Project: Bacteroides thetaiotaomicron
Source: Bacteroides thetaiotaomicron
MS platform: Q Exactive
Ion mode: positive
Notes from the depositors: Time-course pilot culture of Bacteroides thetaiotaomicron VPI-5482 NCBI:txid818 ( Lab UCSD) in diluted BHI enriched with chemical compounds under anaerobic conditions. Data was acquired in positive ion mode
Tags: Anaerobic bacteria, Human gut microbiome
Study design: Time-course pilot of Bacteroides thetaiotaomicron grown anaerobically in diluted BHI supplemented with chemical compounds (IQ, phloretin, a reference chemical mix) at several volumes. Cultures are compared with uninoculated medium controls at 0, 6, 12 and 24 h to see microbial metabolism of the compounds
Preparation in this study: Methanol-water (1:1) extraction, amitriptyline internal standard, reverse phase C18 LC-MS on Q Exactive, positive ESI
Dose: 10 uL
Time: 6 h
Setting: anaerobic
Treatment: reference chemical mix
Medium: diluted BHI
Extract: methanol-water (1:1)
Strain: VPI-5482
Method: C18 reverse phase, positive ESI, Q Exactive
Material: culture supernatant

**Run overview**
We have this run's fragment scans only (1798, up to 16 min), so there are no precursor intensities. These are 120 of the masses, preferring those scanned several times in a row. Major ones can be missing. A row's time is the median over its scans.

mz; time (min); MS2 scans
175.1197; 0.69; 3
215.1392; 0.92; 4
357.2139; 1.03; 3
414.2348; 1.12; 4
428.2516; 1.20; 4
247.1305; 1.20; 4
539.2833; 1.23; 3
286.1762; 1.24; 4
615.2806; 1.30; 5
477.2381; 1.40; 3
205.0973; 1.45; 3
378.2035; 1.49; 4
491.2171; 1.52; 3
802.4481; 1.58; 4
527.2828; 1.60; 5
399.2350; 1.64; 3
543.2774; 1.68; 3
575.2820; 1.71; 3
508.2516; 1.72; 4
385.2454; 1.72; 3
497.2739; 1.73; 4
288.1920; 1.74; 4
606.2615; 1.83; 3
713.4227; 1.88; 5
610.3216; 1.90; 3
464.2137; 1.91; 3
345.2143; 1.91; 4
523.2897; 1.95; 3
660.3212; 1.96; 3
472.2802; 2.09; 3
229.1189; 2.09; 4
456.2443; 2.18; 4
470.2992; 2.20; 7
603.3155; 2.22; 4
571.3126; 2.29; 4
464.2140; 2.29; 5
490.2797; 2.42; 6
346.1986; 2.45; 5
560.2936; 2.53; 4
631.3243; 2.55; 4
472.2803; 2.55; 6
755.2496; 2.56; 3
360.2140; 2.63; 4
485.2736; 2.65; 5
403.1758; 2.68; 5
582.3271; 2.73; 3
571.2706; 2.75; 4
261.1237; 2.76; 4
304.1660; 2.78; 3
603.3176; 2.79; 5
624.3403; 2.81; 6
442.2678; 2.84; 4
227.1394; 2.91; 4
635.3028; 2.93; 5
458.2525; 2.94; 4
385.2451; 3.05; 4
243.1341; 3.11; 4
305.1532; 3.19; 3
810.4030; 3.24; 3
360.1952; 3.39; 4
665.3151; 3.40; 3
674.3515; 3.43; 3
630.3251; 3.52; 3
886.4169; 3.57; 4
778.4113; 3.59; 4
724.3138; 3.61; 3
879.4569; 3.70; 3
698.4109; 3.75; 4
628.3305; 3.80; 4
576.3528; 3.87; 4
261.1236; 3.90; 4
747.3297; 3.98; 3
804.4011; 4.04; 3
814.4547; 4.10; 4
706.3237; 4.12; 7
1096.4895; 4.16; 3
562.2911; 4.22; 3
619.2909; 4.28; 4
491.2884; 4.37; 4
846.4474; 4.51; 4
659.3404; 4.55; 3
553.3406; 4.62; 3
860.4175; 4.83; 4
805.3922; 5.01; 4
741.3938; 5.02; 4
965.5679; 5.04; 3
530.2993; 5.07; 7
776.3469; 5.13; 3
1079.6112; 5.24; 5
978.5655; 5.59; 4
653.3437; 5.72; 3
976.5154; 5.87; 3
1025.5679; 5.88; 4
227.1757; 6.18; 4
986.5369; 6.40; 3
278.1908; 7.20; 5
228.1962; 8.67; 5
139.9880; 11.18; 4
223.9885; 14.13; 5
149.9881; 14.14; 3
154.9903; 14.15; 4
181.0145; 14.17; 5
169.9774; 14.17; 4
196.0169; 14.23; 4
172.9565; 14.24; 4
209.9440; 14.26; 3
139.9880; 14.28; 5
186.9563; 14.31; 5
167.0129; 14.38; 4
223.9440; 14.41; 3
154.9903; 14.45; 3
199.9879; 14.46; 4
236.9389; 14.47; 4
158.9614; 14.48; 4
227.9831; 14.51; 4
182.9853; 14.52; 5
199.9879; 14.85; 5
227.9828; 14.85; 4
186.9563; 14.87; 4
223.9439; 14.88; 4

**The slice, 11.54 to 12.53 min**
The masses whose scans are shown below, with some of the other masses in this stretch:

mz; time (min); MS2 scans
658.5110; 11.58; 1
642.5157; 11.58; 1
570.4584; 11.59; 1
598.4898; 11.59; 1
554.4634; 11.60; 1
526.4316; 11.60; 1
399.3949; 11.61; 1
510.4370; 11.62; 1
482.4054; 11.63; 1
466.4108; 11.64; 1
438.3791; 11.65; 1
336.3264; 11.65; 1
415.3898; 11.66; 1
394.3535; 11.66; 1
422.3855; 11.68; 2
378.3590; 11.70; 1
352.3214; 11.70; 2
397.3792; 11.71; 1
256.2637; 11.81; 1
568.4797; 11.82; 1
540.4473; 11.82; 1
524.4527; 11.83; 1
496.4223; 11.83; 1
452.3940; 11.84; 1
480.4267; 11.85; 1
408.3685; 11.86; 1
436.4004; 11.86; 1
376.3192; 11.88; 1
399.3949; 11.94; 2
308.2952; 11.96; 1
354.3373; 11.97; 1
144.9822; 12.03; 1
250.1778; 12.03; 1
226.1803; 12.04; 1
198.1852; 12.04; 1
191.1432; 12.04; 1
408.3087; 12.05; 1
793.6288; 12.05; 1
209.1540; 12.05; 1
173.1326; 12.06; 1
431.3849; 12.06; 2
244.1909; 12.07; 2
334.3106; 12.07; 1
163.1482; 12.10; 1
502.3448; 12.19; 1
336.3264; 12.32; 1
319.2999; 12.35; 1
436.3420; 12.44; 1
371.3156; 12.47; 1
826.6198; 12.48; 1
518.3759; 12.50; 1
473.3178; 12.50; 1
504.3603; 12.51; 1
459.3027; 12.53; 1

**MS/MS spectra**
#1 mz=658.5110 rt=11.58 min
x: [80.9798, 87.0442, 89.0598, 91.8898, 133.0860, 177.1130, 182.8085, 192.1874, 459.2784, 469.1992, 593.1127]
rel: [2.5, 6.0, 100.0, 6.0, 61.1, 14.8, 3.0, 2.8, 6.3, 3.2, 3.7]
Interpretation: Ion C33H72NO11+, likely [M+NH4]+ of C33H68O11; structure open.
Peak formulas, by exact mass:
m/z 177.1130 C8H17O4+
m/z 133.0860 C6H13O3+
m/z 89.0598 C4H9O2+
m/z 87.0442 C4H7O2+
Candidates for C33H68O11 [M+NH4]+, with the chance of each:
C13-Alcohol-10-ethoxylate, CCCCCCCCCCCCCOCCOCCOCCOCCOCCOCCOCCOCCOCCOCCO 23%
CCCCCCCCCCCC(C)OCCOCCOCCOCCOCCOCCOCCOCCOCCOCCO 20%
CC(C)CCCCCCCCCCOCCOCCOCCOCCOCCOCCOCCOCCOCCOCCO 5%
other 52%

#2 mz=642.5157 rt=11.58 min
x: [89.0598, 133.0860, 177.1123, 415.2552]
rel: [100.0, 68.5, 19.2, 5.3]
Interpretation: Ion C33H72NO10+, likely [M+NH4]+ of C33H68O10; structure open.
Peak formulas, by exact mass:
m/z 415.2552 C18H39O10+
m/z 177.1123 C8H17O4+
m/z 133.0860 C6H13O3+
m/z 89.0598 C4H9O2+
Candidates for C33H68O10 [M+NH4]+, with the chance of each:
CCCCCCCCCCCCCCCOCCOCCOCCOCCOCCOCCOCCOCCOCCO 46%
CCCCCCCCCCCCCC(C)OCCOCCOCCOCCOCCOCCOCCOCCOCCO (in silico) 3%
other 51%

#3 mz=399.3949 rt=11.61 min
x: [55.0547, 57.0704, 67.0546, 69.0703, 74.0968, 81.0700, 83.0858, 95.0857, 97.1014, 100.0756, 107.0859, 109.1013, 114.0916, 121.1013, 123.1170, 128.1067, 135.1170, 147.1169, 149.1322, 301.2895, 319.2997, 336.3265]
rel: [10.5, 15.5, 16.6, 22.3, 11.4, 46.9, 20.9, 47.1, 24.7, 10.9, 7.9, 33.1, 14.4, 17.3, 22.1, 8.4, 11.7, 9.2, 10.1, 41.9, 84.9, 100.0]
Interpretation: Best ion formula, uncertain: C24H51N2O2+. This scan alone may not settle the call.
Peak formulas, by exact mass:
m/z 336.3265 C22H42NO+
m/z 149.1322 C11H17+
m/z 147.1169 C11H15+
m/z 135.1170 C10H15+
m/z 128.1067 C7H14NO+
m/z 123.1170 C9H15+
m/z 121.1013 C9H13+
m/z 114.0916 C6H12NO+
m/z 109.1013 C8H13+
m/z 107.0859 C8H11+
m/z 100.0756 C5H10NO+
m/z 97.1014 C7H13+
m/z 95.0857 C7H11+
m/z 83.0858 C6H11+
m/z 81.0700 C6H9+
m/z 74.0968 C4H12N+
m/z 69.0703 C5H9+
m/z 67.0546 C5H7+
m/z 57.0704 C4H9+
m/z 55.0547 C4H7+

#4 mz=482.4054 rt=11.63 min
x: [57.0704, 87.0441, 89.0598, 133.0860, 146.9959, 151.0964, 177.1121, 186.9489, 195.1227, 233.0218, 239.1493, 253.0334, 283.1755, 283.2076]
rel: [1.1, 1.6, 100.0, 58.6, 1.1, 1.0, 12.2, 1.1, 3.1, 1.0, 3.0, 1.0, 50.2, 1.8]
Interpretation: Ion C25H56NO7+, likely [M+NH4]+ of C25H52O7; structure open. Likely class: Organooxygen compounds.
Peak formulas, by exact mass:
m/z 283.1755 C12H27O7+
Candidates for C25H52O7 [M+NH4]+, with the chance of each:
CCCCCCCCCCCCCOCCOCCOCCOCCOCCOCCO 27%
CCCCCCCCCCCC(C)OCCOCCOCCOCCOCCOCCO (in silico) 8%
other 65%

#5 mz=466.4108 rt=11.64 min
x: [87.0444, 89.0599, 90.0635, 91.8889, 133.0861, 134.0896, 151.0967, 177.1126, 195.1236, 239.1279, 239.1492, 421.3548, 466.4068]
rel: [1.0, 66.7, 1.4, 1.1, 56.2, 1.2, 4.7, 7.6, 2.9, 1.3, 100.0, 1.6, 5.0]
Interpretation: Ion C25H56NO6+, likely [M+NH4]+ of C25H52O6; structure open.
Peak formulas, by exact mass:
m/z 466.4068 precursor
m/z 239.1492 C10H23O6+
m/z 151.0967 C6H15O4+
Candidates for C25H52O6 [M+NH4]+, with the chance of each:
CCCCCCCCCCCCCCCOCCOCCOCCOCCOCCO 29%
CCCCCCCCCCCCCC(C)OCCOCCOCCOCCOCCO (in silico) 6%
other 65%

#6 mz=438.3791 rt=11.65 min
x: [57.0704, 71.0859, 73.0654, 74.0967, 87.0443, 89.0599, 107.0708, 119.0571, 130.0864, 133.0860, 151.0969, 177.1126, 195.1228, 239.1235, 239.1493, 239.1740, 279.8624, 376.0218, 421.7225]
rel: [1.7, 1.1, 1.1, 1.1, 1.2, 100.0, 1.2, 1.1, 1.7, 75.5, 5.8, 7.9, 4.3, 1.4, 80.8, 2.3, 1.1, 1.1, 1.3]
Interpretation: Ion C23H52NO6+, likely [M+NH4]+ of C23H48O6; structure open. Likely class: Organooxygen compounds.
Peak formulas, by exact mass:
m/z 239.1493 C10H23O6+
m/z 195.1228 C8H19O5+
m/z 151.0969 C6H15O4+
Candidates for C23H48O6 [M+NH4]+, with the chance of each:
2-[2-[2-[2-(2-tridecoxyethoxy)ethoxy]ethoxy]ethoxy]ethanol, CCCCCCCCCCCCCOCCOCCOCCOCCOCCO 20%
CCCCCCCCCCCC(C)OCCOCCOCCOCCOCCO (in silico) 11%
other 69%

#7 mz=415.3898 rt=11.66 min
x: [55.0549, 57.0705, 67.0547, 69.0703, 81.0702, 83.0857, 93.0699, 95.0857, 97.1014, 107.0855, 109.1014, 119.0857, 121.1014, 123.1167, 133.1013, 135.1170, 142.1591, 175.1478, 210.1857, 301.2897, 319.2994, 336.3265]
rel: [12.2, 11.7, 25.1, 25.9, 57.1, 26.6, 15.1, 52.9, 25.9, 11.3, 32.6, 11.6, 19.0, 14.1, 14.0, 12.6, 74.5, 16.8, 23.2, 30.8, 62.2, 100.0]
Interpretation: Candidate ion formulas, none certain: C24H51N2O3+, score 0.70. Top candidate: [M+H]+ of C24H50N2O3. Assuming C24H51N2O3+: assigned ions: 336.3265 C22H42NO+, 319.2994 C22H39O+, 301.2897 C22H37+, 210.1857 C13H24NO+, 175.1478 C13H19+, 142.1591 C9H20N+, 135.1170 C10H15+, 133.1013 C10H13+, 123.1167 C9H15+, 121.1014 C9H13+, 119.0857 C9H11+, 109.1014 C8H13+, 107.0855 C8H11+, 97.1014 C7H13+, 95.0857 C7H11+, 93.0699 C7H9+, 83.0857 C6H11+, 81.0702 C6H9+, 69.0703 C5H9+, 67.0547 C5H7+, 57.0705 C4H9+, 55.0549 C4H7+.

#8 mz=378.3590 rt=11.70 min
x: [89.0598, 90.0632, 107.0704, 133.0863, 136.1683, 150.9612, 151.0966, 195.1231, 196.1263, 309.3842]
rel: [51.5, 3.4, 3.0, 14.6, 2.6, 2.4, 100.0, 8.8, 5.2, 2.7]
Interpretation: Best ion formula, uncertain: C21H48NO4+.
Peak formulas, by exact mass:
m/z 151.0966 C6H15O4+
Candidates for C21H44O4 [M+NH4]+, with the chance of each:
2-[2-(2-pentadecoxyethoxy)ethoxy]ethanol, CCCCCCCCCCCCCCCOCCOCCOCCO 47%
other 53%

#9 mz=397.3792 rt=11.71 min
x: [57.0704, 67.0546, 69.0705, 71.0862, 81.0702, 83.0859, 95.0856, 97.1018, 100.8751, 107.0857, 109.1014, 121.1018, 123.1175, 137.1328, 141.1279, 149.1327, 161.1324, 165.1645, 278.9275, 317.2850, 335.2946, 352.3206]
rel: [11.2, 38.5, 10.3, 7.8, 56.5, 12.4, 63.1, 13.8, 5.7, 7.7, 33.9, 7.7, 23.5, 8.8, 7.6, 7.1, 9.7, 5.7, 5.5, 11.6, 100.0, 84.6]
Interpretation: Mass differences fit C2H7N to 352.3206. Low-mass fragments fit 165.1645 C12H21+, 161.1324 C12H17+, 149.1327 C11H17+, 141.1279 C9H17O+, 137.1328 C10H17+, 123.1175 C9H15+, 121.1018 C9H13+, 109.1014 C8H13+, 107.0857 C8H11+, 97.1018 C7H13+, 95.0856 C7H11+, 83.0859 C6H11+, 81.0702 C6H9+, 71.0862 C5H11+, 69.0705 C5H9+, 67.0546 C5H7+, 57.0704 C4H9+. Candidate ion formulas, none certain: C24H49N2O2+, score 0.50.

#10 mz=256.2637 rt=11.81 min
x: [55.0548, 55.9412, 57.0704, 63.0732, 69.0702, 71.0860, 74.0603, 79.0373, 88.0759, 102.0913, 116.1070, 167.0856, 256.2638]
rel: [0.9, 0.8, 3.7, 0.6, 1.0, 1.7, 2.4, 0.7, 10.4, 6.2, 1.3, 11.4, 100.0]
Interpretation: The ion is C16H34NO+. Likely class: Fatty Acyls.
Peak formulas, by exact mass:
m/z 256.2638 precursor
m/z 116.1070 C6H14NO+
m/z 102.0913 C5H12NO+
m/z 88.0759 C4H10NO+
m/z 74.0603 C3H8NO+
m/z 71.0860 C5H11+
m/z 69.0702 C5H9+
m/z 57.0704 C4H9+
m/z 55.0548 C4H7+

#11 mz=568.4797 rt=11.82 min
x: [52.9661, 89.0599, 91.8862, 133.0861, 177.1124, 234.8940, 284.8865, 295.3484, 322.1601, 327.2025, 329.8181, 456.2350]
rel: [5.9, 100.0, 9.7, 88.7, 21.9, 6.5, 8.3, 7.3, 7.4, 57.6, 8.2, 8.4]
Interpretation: Ion C30H66NO8+, likely [M+NH4]+ of C30H62O8; structure open.
Peak formulas, by exact mass:
m/z 327.2025 C14H31O8+
Candidates for C30H62O8 [M+NH4]+, with the chance of each:
CCCCCCCCCCCCCCCCOCCOCCOCCOCCOCCOCCOCCO 43%
CCCCCCCCC(CCCCCC)COCCOCCOCCOCCOCCOCCOCCO 4%
other 53%

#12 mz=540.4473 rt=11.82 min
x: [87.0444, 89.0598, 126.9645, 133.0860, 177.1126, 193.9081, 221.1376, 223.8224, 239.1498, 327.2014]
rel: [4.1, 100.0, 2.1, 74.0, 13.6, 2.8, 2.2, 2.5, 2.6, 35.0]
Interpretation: [M+NH4]+ of C28H58O8; a weak lead is CCCCCCCCCCCCCCOCCOCCOCCOCCOCCOCCOCCO or something close to it. Likely class: Organooxygen compounds.
Peak formulas, by exact mass:
m/z 327.2014 C14H31O8+
m/z 87.0444 C4H7O2+

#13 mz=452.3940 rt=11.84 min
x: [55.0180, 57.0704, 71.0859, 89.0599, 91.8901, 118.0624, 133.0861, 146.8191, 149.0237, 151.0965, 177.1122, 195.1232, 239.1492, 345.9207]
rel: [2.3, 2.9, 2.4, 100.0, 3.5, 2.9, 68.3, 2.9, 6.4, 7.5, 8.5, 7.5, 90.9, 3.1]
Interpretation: Likely CCCCCCCCCCCCCCOCCOCCOCCOCCOCCO or a close isomer (C24H50O6, [M+NH4]+). Likely class: Organooxygen compounds.
Peak formulas, by exact mass:
m/z 239.1492 C10H23O6+
m/z 195.1232 C8H19O5+
m/z 151.0965 C6H15O4+

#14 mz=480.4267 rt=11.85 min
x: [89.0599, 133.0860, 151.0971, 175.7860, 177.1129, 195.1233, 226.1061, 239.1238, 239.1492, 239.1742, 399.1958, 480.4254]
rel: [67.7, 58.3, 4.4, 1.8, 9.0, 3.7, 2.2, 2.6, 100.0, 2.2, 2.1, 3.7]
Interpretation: [M+NH4]+ of C26H54O6; a weak lead is 2-[2-[2-[2-(2-hexadecoxyethoxy)ethoxy]ethoxy]ethoxy]ethanol, CCCCCCCCCCCCCCCCOCCOCCOCCOCCOCCO or something close to it. Likely class: Organooxygen compounds.
Peak formulas, by exact mass:
m/z 480.4254 precursor
m/z 239.1492 C10H23O6+
m/z 151.0971 C6H15O4+

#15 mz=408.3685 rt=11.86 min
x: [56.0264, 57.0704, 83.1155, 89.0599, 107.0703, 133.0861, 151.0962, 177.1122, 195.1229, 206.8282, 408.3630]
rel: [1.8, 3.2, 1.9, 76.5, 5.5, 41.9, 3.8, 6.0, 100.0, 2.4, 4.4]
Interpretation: [M+NH4]+ of C22H46O5; a weak lead is 2-[2-[2-(2-tetradecoxyethoxy)ethoxy]ethoxy]ethanol, CCCCCCCCCCCCCCOCCOCCOCCOCCO or something close to it. Likely class: Organooxygen compounds.
Peak formulas, by exact mass:
m/z 195.1229 C8H19O5+
m/z 107.0703 C4H11O3+

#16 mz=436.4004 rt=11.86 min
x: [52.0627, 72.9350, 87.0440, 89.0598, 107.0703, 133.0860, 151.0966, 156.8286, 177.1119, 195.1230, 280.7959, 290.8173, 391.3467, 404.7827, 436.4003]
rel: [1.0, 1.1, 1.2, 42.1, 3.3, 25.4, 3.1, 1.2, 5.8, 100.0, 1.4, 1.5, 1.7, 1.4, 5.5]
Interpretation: [M+NH4]+ of C24H50O5; a weak lead is 2-[2-[2-(2-hexadecoxyethoxy)ethoxy]ethoxy]ethanol, CCCCCCCCCCCCCCCCOCCOCCOCCOCCO or something close to it. Likely class: Organooxygen compounds.
Peak formulas, by exact mass:
m/z 436.4003 precursor
m/z 195.1230 C8H19O5+

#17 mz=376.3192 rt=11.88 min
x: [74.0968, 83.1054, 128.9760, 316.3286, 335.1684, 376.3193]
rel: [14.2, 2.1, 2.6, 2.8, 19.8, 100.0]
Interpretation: The ion is C22H43NNaO2+. This ion alone may not settle the call.

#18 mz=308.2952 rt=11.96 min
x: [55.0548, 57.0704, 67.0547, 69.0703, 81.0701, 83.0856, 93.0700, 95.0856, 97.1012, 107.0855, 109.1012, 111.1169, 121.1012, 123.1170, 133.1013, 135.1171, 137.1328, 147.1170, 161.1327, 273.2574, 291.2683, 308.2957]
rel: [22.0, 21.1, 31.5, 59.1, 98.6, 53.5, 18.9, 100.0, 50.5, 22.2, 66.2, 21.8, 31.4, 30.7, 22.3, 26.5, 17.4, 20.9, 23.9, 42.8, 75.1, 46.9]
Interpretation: A weak lead: FA 20:2 amide, C20H37NO, [M+H]+.
Peak formulas, by exact mass:
m/z 308.2957 precursor
m/z 291.2683 C20H35O+ (loss of NH3)
m/z 273.2574 C20H33+ (loss of H2O + NH3)
m/z 161.1327 C12H17+
m/z 147.1170 C11H15+
m/z 137.1328 C10H17+
m/z 135.1171 C10H15+
m/z 133.1013 C10H13+
m/z 123.1170 C9H15+
m/z 121.1012 C9H13+
m/z 111.1169 C8H15+
m/z 109.1012 C8H13+
m/z 107.0855 C8H11+
m/z 97.1012 C7H13+
m/z 95.0856 C7H11+
m/z 93.0700 C7H9+
m/z 83.0856 C6H11+
m/z 81.0701 C6H9+
m/z 69.0703 C5H9+
m/z 67.0547 C5H7+
m/z 57.0704 C4H9+
m/z 55.0548 C4H7+

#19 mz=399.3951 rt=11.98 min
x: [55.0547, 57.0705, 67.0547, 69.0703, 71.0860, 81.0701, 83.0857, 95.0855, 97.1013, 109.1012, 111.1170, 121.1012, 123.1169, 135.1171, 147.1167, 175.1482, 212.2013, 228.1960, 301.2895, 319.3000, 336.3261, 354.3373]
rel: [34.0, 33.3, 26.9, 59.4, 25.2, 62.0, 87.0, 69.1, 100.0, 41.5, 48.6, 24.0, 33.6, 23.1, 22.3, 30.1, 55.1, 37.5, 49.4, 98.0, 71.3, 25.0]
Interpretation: Mass differences fit C2H7N to 354.3373. Candidate ion formulas, none certain: C24H51N2O2+, score 0.54. Top candidate: [M+H]+ of C24H50N2O2. Assuming C24H51N2O2+: peaks explained: 354.3373 C22H44NO2+, 336.3261 C22H42NO+, 228.1960 C13H26NO2+, 212.2013 C13H26NO+, 175.1482 C13H19+, 147.1167 C11H15+, 135.1171 C10H15+, 123.1169 C9H15+, 121.1012 C9H13+, 111.1170 C8H15+, 109.1012 C8H13+, 97.1013 C7H13+, 95.0855 C7H11+, 83.0857 C6H11+, 81.0701 C6H9+, 71.0860 C5H11+, 69.0703 C5H9+, 67.0547 C5H7+, 57.0705 C4H9+, 55.0547 C4H7+.

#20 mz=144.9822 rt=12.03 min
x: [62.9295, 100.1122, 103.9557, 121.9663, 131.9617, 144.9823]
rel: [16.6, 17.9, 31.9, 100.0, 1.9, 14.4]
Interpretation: Reads as inorganic or metal-containing ion.

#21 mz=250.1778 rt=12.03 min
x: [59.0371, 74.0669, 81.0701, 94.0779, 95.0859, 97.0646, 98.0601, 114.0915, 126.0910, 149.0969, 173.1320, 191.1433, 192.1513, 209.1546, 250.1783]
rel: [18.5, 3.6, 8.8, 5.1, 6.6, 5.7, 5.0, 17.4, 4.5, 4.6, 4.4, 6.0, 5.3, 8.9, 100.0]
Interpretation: [M+Na]+ of C13H25NO2; a weak lead is 13-aminotridec-8-enoic acid, NCCCCC=CCCCCCCC(=O)O or something close to it. Likely class: Fatty Acyls. This ion alone may not settle the call.
Peak formulas, by exact mass:
m/z 250.1783 precursor
m/z 209.1546 C13H21O2+
m/z 192.1513 C13H20O+•
m/z 191.1433 C13H19O+
m/z 173.1320 C13H17+
m/z 149.0969 C10H13O+
m/z 126.0910 C7H12NO+
m/z 114.0915 C6H12NO+
m/z 98.0601 C5H8NO+
m/z 97.0646 C6H9O+
m/z 95.0859 C7H11+
m/z 81.0701 C6H9+

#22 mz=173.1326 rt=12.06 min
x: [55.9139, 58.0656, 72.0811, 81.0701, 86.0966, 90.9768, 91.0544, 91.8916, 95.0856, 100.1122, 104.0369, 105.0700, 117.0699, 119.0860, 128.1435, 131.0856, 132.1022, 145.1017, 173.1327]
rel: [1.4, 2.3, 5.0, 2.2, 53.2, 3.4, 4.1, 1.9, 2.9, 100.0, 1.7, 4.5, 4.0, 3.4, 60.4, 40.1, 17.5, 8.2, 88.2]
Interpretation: Mass differences fit C3H6 to 131.0856. Low-mass fragments fit 145.1017 C11H13+, 131.0856 C10H11+.

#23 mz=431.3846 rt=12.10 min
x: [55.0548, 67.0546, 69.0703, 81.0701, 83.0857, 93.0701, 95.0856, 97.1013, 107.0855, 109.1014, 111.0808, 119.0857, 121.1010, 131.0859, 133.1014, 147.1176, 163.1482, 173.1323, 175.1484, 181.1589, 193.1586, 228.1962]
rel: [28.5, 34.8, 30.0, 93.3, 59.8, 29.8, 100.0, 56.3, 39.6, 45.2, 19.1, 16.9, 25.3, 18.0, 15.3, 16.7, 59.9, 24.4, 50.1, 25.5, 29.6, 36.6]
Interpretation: Candidate ion formulas, none certain: C24H51N2O4+, score 0.70. Assuming C24H51N2O4+: peaks explained: 228.1962 C13H26NO2+, 193.1586 C13H21O+, 181.1589 C12H21O+, 175.1484 C13H19+, 173.1323 C13H17+, 163.1482 C12H19+, 147.1176 C11H15+, 133.1014 C10H13+, 131.0859 C10H11+, 121.1010 C9H13+, 119.0857 C9H11+, 111.0808 C7H11O+, 109.1014 C8H13+, 107.0855 C8H11+, 97.1013 C7H13+, 95.0856 C7H11+, 93.0701 C7H9+, 83.0857 C6H11+, 81.0701 C6H9+, 69.0703 C5H9+, 67.0546 C5H7+, 55.0548 C4H7+.

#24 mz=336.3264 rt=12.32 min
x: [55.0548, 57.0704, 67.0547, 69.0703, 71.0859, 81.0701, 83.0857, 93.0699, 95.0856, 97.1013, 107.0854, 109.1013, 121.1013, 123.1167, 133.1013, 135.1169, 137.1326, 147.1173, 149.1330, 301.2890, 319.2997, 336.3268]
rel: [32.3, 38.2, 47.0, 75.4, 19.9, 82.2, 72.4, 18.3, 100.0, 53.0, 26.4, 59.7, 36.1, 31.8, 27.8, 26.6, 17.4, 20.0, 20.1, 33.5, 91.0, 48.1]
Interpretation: A weak lead: FA 22:2 amide, C22H41NO, [M+H]+.
Peak formulas, by exact mass:
m/z 336.3268 precursor
m/z 319.2997 C22H39O+ (loss of NH3)
m/z 301.2890 C22H37+ (loss of H2O + NH3)
m/z 149.1330 C11H17+
m/z 147.1173 C11H15+
m/z 137.1326 C10H17+
m/z 135.1169 C10H15+
m/z 133.1013 C10H13+
m/z 123.1167 C9H15+
m/z 121.1013 C9H13+
m/z 109.1013 C8H13+
m/z 107.0854 C8H11+
m/z 97.1013 C7H13+
m/z 95.0856 C7H11+
m/z 93.0699 C7H9+
m/z 83.0857 C6H11+
m/z 81.0701 C6H9+
m/z 71.0859 C5H11+
m/z 69.0703 C5H9+
m/z 67.0547 C5H7+
m/z 57.0704 C4H9+
m/z 55.0548 C4H7+

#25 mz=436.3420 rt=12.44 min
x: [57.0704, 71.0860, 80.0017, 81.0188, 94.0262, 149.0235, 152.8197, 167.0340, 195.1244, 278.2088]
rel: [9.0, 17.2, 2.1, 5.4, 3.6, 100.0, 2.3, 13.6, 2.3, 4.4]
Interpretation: Ion C26H46NO4+, likely [M+NH4]+ of C26H42O4; structure open. Likely class: Benzene and substituted derivatives.
Peak formulas, by exact mass:
m/z 167.0340 C8H7O4+
m/z 149.0235 C8H5O3+
m/z 71.0860 C5H11+
m/z 57.0704 C4H9+
Candidates for C26H42O4 [M+NH4]+, with the chance of each:
Dinonyl phthalate, CCCCCCCCCOC(=O)c1ccccc1C(=O)OCCCCCCCCC 11%
Octyl decyl phthalate, CCCCCCCCCCOC(=O)c1ccccc1C(=O)OCCCCCCCC 5%
1-O-heptyl 2-O-undecyl benzene-1,2-dicarboxylate, CCCCCCCCCCCOC(=O)c1ccccc1C(=O)OCCCCCCC 4%
bis(2-ethylheptyl) benzene-1,2-dicarboxylate, CCCCCC(CC)COC(=O)c1ccccc1C(=O)OCC(CC)CCCCC 3%
other 77%

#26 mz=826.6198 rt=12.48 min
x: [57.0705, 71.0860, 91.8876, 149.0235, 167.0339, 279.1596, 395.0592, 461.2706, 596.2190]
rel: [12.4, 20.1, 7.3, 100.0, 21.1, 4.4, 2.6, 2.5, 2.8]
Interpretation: Low-mass fragments fit 71.0860 C5H11+, 57.0705 C4H9+.

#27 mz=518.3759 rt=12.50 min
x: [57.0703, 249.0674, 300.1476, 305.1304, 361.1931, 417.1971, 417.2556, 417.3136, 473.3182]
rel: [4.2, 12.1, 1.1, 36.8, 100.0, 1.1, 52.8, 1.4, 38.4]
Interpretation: Mass differences fit C2H7N to 473.3182. Candidate ion formulas, none certain: C31H53NO3P+, score 0.20.

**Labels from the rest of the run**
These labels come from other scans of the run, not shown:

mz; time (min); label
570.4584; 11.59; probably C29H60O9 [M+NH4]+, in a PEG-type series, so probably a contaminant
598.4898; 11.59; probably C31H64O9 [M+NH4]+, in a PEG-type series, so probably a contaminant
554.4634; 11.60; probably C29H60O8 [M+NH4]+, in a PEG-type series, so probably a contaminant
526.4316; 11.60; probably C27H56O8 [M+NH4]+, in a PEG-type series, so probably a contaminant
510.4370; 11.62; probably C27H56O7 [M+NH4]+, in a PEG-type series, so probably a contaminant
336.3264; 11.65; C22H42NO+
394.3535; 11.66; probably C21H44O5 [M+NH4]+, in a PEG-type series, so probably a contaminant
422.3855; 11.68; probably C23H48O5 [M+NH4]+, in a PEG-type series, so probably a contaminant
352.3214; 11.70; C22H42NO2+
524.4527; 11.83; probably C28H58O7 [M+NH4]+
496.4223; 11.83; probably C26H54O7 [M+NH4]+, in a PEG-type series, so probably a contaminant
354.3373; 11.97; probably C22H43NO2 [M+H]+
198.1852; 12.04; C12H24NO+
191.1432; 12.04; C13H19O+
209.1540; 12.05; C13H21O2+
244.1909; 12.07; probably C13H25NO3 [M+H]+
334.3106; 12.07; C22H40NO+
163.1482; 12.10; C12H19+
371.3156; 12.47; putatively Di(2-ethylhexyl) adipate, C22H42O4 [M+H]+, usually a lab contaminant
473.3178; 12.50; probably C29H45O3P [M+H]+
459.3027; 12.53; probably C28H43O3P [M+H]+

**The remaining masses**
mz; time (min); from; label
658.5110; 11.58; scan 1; probably C33H68O11 [M+NH4]+
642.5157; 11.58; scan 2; probably C33H68O10 [M+NH4]+, in a PEG-type series, so probably a contaminant
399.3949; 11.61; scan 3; tentatively C24H51N2O2+
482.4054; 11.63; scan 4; probably C25H52O7 [M+NH4]+, in a PEG-type series, so probably a contaminant
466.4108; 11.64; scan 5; probably C25H52O6 [M+NH4]+, in a PEG-type series, so probably a contaminant
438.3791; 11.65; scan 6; probably C23H48O6 [M+NH4]+, in a PEG-type series, so probably a contaminant
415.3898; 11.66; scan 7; unlabelled
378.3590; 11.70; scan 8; tentatively C21H48NO4+, in a PEG-type series, so probably a contaminant
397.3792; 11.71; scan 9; unlabelled
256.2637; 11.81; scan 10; C16H34NO+
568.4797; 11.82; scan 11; probably C30H62O8 [M+NH4]+
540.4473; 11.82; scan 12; tentatively CCCCCCCCCCCCCCOCCOCCOCCOCCOCCOCCOCCO or an isomer, C28H58O8 [M+NH4]+, usually a lab contaminant
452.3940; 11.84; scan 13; likely CCCCCCCCCCCCCCOCCOCCOCCOCCOCCO or an isomer, C24H50O6 [M+NH4]+, usually a lab contaminant
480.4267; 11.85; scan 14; tentatively 2-[2-[2-[2-(2-hexadecoxyethoxy)ethoxy]ethoxy]ethoxy]ethanol or an isomer, C26H54O6 [M+NH4]+, usually a lab contaminant
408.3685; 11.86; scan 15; tentatively 2-[2-[2-(2-tetradecoxyethoxy)ethoxy]ethoxy]ethanol or an isomer, C22H46O5 [M+NH4]+, usually a lab contaminant
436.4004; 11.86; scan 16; tentatively 2-[2-[2-(2-hexadecoxyethoxy)ethoxy]ethoxy]ethanol or an isomer, C24H50O5 [M+NH4]+, usually a lab contaminant
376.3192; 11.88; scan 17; probably C22H43NNaO2+
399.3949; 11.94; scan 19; unlabelled
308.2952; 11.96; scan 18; tentatively FA 20:2 amide, C20H37NO [M+H]+
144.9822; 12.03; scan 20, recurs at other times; probably an inorganic or metal-containing ion (perhaps background, or a peak's tail)
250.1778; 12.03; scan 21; tentatively 13-aminotridec-8-enoic acid or an isomer, C13H25NO2 [M+Na]+
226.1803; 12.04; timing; probably [M+H-H2O]+ of the molecule that gives 244.1909 (C13H25NO3)
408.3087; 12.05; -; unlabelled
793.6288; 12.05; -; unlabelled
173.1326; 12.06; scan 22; unlabelled
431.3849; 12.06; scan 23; unlabelled
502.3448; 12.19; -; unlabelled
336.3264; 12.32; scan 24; tentatively FA 22:2 amide, C22H41NO [M+H]+, usually a lab contaminant
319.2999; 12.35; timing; probably [M+H-NH3]+ of the molecule that gives 336.3264 (tentatively FA 22:2 amide), usually a lab contaminant
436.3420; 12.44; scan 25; probably C26H42O4 [M+NH4]+
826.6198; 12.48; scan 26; unlabelled
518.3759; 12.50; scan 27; unlabelled
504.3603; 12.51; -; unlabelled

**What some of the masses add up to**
- At 12.07 min, 2 masses probably come from one molecule, C13H25NO3: 244.1909 [M+H]+ and 226.1803 [M+H-H2O]+.
- At 12.32 min, 2 masses probably come from one molecule, tentatively FA 22:2 amide (C22H41NO), usually a lab contaminant: 336.3264 [M+H]+ and 319.2999 [M+H-NH3]+.